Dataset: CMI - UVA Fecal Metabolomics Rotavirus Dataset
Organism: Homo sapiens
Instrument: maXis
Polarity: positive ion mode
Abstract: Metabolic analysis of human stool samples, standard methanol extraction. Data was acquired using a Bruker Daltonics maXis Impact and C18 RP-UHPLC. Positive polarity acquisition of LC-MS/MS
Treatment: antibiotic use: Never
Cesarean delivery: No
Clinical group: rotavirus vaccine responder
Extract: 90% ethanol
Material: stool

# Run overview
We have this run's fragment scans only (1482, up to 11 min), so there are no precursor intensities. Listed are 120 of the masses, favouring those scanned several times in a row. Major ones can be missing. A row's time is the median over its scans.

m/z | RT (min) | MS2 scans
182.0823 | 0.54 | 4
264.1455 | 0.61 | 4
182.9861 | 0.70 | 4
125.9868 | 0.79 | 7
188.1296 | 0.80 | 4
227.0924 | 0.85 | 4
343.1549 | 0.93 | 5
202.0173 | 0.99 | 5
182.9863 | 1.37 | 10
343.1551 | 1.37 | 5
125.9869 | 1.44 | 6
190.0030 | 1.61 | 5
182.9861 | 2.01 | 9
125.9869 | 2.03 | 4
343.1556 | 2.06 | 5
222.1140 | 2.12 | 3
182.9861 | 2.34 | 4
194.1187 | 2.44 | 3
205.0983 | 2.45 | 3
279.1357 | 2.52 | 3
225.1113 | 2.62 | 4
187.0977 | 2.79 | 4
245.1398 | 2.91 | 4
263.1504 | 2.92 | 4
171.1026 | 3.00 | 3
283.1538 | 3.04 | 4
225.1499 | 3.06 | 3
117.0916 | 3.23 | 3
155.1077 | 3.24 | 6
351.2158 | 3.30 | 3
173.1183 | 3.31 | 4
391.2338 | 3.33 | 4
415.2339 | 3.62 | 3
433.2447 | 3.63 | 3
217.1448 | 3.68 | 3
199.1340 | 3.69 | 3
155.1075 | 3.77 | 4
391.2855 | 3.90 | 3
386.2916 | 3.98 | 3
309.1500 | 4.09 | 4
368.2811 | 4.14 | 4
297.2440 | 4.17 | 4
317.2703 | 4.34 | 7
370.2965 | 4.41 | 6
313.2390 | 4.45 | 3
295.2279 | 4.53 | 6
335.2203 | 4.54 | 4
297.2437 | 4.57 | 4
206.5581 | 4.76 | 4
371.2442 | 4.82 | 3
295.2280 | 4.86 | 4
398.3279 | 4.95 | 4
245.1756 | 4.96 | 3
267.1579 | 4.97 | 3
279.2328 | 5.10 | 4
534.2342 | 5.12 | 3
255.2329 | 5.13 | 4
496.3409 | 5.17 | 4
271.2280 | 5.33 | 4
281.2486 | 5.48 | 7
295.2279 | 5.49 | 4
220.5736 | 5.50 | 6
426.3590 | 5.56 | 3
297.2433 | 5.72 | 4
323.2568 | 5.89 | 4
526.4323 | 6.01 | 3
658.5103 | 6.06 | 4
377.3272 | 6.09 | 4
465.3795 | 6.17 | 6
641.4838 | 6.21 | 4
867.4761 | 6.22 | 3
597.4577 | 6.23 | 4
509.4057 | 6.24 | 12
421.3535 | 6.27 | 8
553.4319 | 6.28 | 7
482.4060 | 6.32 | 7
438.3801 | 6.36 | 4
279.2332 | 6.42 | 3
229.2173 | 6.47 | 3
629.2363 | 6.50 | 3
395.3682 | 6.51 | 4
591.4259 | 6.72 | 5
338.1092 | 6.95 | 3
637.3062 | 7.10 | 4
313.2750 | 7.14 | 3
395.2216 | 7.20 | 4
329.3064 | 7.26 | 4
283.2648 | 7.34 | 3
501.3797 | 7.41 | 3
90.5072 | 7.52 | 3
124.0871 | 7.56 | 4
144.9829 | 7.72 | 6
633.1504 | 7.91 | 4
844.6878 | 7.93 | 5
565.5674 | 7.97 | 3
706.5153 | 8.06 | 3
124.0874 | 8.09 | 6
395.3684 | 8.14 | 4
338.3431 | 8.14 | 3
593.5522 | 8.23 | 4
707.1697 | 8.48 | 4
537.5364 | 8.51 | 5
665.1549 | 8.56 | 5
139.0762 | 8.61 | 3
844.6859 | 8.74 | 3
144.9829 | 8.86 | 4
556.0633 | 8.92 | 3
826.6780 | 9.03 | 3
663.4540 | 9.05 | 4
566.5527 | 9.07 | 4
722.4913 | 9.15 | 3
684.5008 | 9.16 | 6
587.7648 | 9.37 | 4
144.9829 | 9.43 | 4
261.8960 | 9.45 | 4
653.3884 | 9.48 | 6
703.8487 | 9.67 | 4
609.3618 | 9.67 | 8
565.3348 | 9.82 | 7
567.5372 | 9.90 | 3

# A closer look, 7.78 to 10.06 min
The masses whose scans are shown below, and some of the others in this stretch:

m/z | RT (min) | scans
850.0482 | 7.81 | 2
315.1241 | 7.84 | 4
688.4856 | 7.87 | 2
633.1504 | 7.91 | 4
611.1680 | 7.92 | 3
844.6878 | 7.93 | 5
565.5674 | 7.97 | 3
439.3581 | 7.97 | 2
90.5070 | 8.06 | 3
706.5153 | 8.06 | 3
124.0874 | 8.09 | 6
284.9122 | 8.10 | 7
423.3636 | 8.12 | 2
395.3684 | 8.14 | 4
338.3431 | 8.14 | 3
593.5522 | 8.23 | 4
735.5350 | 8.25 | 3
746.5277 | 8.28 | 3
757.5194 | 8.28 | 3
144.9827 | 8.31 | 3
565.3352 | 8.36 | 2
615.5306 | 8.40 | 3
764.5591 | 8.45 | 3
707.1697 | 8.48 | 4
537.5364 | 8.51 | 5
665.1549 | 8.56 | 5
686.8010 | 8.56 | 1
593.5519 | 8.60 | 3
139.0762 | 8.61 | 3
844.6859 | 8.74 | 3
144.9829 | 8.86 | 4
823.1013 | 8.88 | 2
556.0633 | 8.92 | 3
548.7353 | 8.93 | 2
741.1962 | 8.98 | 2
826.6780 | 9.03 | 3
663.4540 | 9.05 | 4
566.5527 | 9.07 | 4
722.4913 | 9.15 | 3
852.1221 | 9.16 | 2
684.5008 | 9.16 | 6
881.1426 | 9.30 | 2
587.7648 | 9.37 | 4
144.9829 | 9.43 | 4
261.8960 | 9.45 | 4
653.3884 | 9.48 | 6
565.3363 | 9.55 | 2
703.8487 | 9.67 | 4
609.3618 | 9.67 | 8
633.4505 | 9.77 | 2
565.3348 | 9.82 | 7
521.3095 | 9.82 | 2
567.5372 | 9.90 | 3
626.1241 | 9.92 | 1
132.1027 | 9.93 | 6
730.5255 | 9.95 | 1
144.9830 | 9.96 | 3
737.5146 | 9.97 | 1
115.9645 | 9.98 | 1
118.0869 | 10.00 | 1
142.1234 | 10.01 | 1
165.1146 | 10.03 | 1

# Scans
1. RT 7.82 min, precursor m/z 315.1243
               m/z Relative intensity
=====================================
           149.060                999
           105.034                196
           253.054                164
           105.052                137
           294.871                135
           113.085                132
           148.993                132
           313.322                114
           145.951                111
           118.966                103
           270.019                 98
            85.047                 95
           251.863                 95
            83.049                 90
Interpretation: C18H19O5+; most likely C18H18O5 as [M+H]+. No structure assigned.
Candidates for C18H18O5 [M+H]+, with the chance of each: 0.39 Diethylene glycol dibenzoate, O=C(OCCOCCOC(=O)c1ccccc1)c1ccccc1; 0.61 other

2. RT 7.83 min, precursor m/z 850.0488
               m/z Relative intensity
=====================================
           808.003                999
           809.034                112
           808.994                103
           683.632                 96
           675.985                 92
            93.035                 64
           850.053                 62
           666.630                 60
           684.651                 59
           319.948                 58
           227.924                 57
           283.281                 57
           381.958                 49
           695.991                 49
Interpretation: Losses from the precursor: C3H6 to 808.003. Low-mass fragments fit 93.035 C6H5O+.

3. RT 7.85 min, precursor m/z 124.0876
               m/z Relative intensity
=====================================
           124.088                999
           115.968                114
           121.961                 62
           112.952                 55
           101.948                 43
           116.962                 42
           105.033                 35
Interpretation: Best ion formula, uncertain: C6H10N3+. A better scan would help confirm this.

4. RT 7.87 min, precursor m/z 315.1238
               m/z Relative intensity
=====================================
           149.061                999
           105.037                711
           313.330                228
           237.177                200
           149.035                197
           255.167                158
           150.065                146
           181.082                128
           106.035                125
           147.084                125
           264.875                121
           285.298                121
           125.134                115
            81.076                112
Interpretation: Likely Diethylene glycol dibenzoate, O=C(OCCOCCOC(=O)c1ccccc1)c1ccccc1 (C18H18O5, [M+H]+). Much of the strong signal is not assigned to this ion.

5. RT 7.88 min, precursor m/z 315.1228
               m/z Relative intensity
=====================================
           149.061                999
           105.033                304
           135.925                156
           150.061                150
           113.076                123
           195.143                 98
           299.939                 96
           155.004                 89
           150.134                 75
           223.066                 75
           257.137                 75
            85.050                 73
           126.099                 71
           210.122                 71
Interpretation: [M+H]+ of C18H18O5; best candidate, uncertain: Diethylene glycol dibenzoate, O=C(OCCOCCOC(=O)c1ccccc1)c1ccccc1.
Candidates for C18H18O5 [M+H]+, with the chance of each: 0.62 Diethylene glycol dibenzoate, O=C(OCCOCCOC(=O)c1ccccc1)c1ccccc1; 0.38 other

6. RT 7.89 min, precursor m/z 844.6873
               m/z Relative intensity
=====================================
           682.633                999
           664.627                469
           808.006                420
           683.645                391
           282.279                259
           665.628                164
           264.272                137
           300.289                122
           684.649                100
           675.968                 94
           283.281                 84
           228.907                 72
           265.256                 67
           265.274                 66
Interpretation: Losses from the precursor: C6H10O5 to 682.633, C6H12O6 to 664.627. Fragment formulas: 682.633 C42H84NO5+, 664.627 C42H82NO4+, 300.289 C18H38NO2+, 282.279 C18H36NO+. Likely the lipid HexCer 42:0;O5 (C48H95NO11, [M+H-H2O]+).

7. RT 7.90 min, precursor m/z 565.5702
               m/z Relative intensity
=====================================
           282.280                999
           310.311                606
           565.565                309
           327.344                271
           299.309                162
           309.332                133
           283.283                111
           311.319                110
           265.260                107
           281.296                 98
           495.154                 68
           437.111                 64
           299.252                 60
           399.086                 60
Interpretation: Best ion formula, uncertain: C36H73N2O2+. A better scan would help confirm this.
Candidates for C36H72N2O2 [M+H]+, with the chance of each: 0.17 N-[2-(hexadecanoylamino)ethyl]octadecanamide, CCCCCCCCCCCCCCCCCC(=O)NCCNC(=O)CCCCCCCCCCCCCCC; 0.09 N-[4-(hexadecanoylamino)butyl]hexadecanamide, CCCCCCCCCCCCCCCC(=O)NCCCCNC(=O)CCCCCCCCCCCCCCC; 0.74 other

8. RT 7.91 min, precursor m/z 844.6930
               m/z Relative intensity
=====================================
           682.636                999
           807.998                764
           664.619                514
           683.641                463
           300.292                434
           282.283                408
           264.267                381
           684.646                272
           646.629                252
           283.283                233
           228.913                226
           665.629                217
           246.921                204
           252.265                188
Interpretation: Losses from the precursor: C6H10O5 to 682.636. Likely the lipid HexCer 42:1;O4 (C48H93NO10, [M+H]+).

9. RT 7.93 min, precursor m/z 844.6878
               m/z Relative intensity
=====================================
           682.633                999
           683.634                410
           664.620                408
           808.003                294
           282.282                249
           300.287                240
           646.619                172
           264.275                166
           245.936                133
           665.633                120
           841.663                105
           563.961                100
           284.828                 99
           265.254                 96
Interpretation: Losses from the precursor: C6H10O5 to 682.633, C6H12O6 to 664.620. C48H94NO10+; most likely C48H93NO10 as [M+H]+. No structure assigned. Class: Sphingolipids.

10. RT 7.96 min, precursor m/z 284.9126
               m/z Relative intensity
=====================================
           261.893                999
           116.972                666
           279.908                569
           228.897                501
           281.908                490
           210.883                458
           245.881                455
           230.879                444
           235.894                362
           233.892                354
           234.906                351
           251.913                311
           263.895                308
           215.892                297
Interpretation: Likely inorganic or metal-containing ion. A better scan would help confirm this.

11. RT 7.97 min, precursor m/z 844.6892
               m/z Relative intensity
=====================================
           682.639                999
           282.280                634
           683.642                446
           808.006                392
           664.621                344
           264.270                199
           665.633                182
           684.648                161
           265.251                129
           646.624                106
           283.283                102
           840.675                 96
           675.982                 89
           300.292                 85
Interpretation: Losses from the precursor: C6H10O5 to 682.639, C6H12O6 to 664.621. C48H94NO10+; most likely C48H93NO10 as [M+H]+. No structure assigned. Class: Sphingolipids.

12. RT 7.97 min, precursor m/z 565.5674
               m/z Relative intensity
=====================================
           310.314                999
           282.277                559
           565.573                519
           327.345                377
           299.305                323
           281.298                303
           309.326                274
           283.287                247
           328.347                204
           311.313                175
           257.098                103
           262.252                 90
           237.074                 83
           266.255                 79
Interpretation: Best ion formula, uncertain: C36H73N2O2+. A better scan would help confirm this.

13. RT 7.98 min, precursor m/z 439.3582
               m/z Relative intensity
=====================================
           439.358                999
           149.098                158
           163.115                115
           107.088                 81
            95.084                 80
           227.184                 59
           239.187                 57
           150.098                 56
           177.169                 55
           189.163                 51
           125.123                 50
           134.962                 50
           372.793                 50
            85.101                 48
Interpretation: Fragment formulas: 189.163 C14H21+, 149.098 C10H13O+. Best ion formula, uncertain: C30H47O2+.

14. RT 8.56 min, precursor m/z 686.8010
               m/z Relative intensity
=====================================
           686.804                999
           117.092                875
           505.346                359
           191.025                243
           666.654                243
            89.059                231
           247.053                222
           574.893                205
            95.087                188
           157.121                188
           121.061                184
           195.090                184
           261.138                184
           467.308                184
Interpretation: Low-mass fragments fit 95.087 C7H11+, 89.059 C4H9O2+. Often a marker: 89.059 (polyethylene glycol unit); isomers are possible.

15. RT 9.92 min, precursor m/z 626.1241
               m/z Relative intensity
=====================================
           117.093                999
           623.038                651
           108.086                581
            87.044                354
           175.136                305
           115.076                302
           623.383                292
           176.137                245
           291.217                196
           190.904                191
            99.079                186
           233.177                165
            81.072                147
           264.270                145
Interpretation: Low-mass fragments fit 117.093 C6H13O2+, 87.044 C4H7O2+.

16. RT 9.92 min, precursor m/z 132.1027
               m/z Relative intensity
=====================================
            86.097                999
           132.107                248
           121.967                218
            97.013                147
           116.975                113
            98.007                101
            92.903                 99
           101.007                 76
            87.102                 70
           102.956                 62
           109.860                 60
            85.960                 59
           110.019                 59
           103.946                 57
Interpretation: Losses from the precursor: CH2O2 to 86.097. C6H14NO2+; most likely C6H13NO2 as [M+H]+. No structure assigned. Class: Carboxylic acids and derivatives.
Candidates for C6H13NO2 [M+H]+, with the chance of each: 0.09 Leucine, CC(C)CC(N)C(=O)O; 0.04 Isoleucine, CCC(C)C(N)C(=O)O; 0.87 other

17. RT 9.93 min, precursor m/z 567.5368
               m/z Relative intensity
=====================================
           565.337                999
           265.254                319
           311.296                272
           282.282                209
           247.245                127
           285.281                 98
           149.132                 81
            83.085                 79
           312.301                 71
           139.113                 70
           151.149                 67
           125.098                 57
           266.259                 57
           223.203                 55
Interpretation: Ion formula C36H71O4+; adduct and structure open. Much of the strong signal is not assigned to this ion.

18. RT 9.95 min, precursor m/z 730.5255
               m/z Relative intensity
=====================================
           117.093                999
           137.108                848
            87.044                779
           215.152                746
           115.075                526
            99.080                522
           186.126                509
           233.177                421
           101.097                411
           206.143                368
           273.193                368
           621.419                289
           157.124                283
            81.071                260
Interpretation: Low-mass fragments fit 157.124 C9H17O2+, 137.108 C8H13N2+, 101.097 C6H13O+, 87.044 C4H7O2+, 81.071 C6H9+.

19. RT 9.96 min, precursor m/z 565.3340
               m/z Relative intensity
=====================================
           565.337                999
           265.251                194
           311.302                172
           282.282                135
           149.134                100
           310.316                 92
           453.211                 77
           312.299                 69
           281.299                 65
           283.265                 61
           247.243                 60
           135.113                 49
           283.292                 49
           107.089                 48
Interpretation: Low-mass fragments fit 149.134 C11H17+, 135.113 C5H15N2O2+.

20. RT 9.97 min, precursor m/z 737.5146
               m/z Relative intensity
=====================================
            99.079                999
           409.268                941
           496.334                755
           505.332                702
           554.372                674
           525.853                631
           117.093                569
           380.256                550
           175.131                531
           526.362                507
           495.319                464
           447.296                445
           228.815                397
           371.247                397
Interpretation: Low-mass fragments fit 117.093 C6H13O2+.

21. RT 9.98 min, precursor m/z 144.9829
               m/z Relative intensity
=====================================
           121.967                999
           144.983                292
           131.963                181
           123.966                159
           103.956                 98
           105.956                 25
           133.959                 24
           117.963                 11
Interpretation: Likely inorganic or metal-containing ion.

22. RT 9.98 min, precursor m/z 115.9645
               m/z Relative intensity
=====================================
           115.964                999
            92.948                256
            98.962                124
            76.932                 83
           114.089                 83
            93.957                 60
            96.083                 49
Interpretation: Likely inorganic or metal-containing ion.

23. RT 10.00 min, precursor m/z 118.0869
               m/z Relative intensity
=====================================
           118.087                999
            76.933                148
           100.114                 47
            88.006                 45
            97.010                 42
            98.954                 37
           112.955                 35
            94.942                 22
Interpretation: Best ion formula, uncertain: C5H12NO2+.

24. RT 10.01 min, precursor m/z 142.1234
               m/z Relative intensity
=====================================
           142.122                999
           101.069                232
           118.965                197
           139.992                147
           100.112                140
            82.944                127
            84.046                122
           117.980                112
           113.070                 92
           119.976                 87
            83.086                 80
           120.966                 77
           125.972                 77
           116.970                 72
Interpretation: Losses from the precursor: C2H2O to 100.112. C8H16NO+; most likely C8H15NO as [M+H]+. No structure assigned.

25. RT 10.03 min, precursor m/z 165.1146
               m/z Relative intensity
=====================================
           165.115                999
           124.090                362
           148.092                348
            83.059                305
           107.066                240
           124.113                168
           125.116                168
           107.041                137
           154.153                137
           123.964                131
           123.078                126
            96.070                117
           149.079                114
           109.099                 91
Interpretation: Best ion formula, uncertain: C8H13N4+. Another ion of the same compound would help confirm this. Much of the strong signal is not assigned to this ion.

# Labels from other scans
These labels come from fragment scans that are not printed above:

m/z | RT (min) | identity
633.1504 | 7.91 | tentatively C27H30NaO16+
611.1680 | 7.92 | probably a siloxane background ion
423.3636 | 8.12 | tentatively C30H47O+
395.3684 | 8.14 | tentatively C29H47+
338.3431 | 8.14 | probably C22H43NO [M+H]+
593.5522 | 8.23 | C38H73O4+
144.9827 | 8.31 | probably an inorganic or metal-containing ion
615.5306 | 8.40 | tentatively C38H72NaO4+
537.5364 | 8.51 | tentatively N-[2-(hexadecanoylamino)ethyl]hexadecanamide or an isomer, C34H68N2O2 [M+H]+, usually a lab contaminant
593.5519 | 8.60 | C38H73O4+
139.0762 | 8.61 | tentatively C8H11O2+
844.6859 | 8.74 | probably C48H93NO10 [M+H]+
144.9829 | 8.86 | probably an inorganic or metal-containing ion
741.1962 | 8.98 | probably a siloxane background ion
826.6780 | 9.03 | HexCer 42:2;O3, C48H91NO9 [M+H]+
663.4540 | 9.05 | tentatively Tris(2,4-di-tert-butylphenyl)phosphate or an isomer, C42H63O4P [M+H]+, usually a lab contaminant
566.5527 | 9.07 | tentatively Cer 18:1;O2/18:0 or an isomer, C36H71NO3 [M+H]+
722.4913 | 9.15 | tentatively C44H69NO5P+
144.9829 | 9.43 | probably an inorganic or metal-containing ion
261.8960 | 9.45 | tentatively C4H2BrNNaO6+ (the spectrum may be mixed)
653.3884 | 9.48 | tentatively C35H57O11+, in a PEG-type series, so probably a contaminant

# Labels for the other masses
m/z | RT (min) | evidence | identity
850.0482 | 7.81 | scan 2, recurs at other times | unassigned (perhaps background, or a peak's tail)
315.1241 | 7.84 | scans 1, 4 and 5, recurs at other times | likely Diethylene glycol dibenzoate, C18H18O5 [M+H]+ (the spectrum may be mixed), usually a lab contaminant (perhaps background, or a peak's tail)
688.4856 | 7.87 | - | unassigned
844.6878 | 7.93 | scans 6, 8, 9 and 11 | likely HexCer 42:0;O5, C48H95NO11 [M+H-H2O]+
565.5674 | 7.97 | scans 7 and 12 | tentatively C36H73N2O2+
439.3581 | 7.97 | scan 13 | tentatively C30H47O2+
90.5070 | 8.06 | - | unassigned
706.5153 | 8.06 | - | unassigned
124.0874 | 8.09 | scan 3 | tentatively C6H10N3+
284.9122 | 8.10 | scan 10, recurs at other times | probably an inorganic or metal-containing ion (perhaps background, or a peak's tail)
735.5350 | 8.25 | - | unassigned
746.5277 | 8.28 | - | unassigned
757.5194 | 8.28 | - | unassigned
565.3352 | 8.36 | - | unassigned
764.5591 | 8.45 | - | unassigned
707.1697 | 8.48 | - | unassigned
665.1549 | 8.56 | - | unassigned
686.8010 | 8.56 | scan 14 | unassigned
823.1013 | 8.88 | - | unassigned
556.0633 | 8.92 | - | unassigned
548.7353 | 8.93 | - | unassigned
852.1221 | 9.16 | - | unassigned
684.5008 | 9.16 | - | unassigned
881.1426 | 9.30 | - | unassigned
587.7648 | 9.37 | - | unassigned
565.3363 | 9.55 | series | probably an ethoxylated polymer, in a series 44.026 Da apart in neutral mass
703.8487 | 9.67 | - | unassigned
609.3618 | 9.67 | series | probably an ethoxylated polymer, in a series 44.026 Da apart in neutral mass
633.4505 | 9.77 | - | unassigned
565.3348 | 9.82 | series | probably an ethoxylated polymer, in a series 44.026 Da apart in neutral mass
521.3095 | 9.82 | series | probably an ethoxylated polymer, in a series 44.026 Da apart in neutral mass
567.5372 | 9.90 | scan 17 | probably C36H71O4+ (the spectrum may be mixed)
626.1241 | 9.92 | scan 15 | unassigned
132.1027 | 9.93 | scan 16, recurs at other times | probably C6H13NO2 [M+H]+ (perhaps background, or a peak's tail)
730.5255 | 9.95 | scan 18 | unassigned
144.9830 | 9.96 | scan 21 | probably an inorganic or metal-containing ion
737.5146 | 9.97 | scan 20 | unassigned
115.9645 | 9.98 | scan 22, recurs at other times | probably an inorganic or metal-containing ion (perhaps background, or a peak's tail)
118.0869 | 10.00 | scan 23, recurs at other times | tentatively C5H12NO2+ (perhaps background, or a peak's tail)
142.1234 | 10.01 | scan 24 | probably C8H15NO [M+H]+
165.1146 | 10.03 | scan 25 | tentatively C8H13N4+ (the spectrum may be mixed)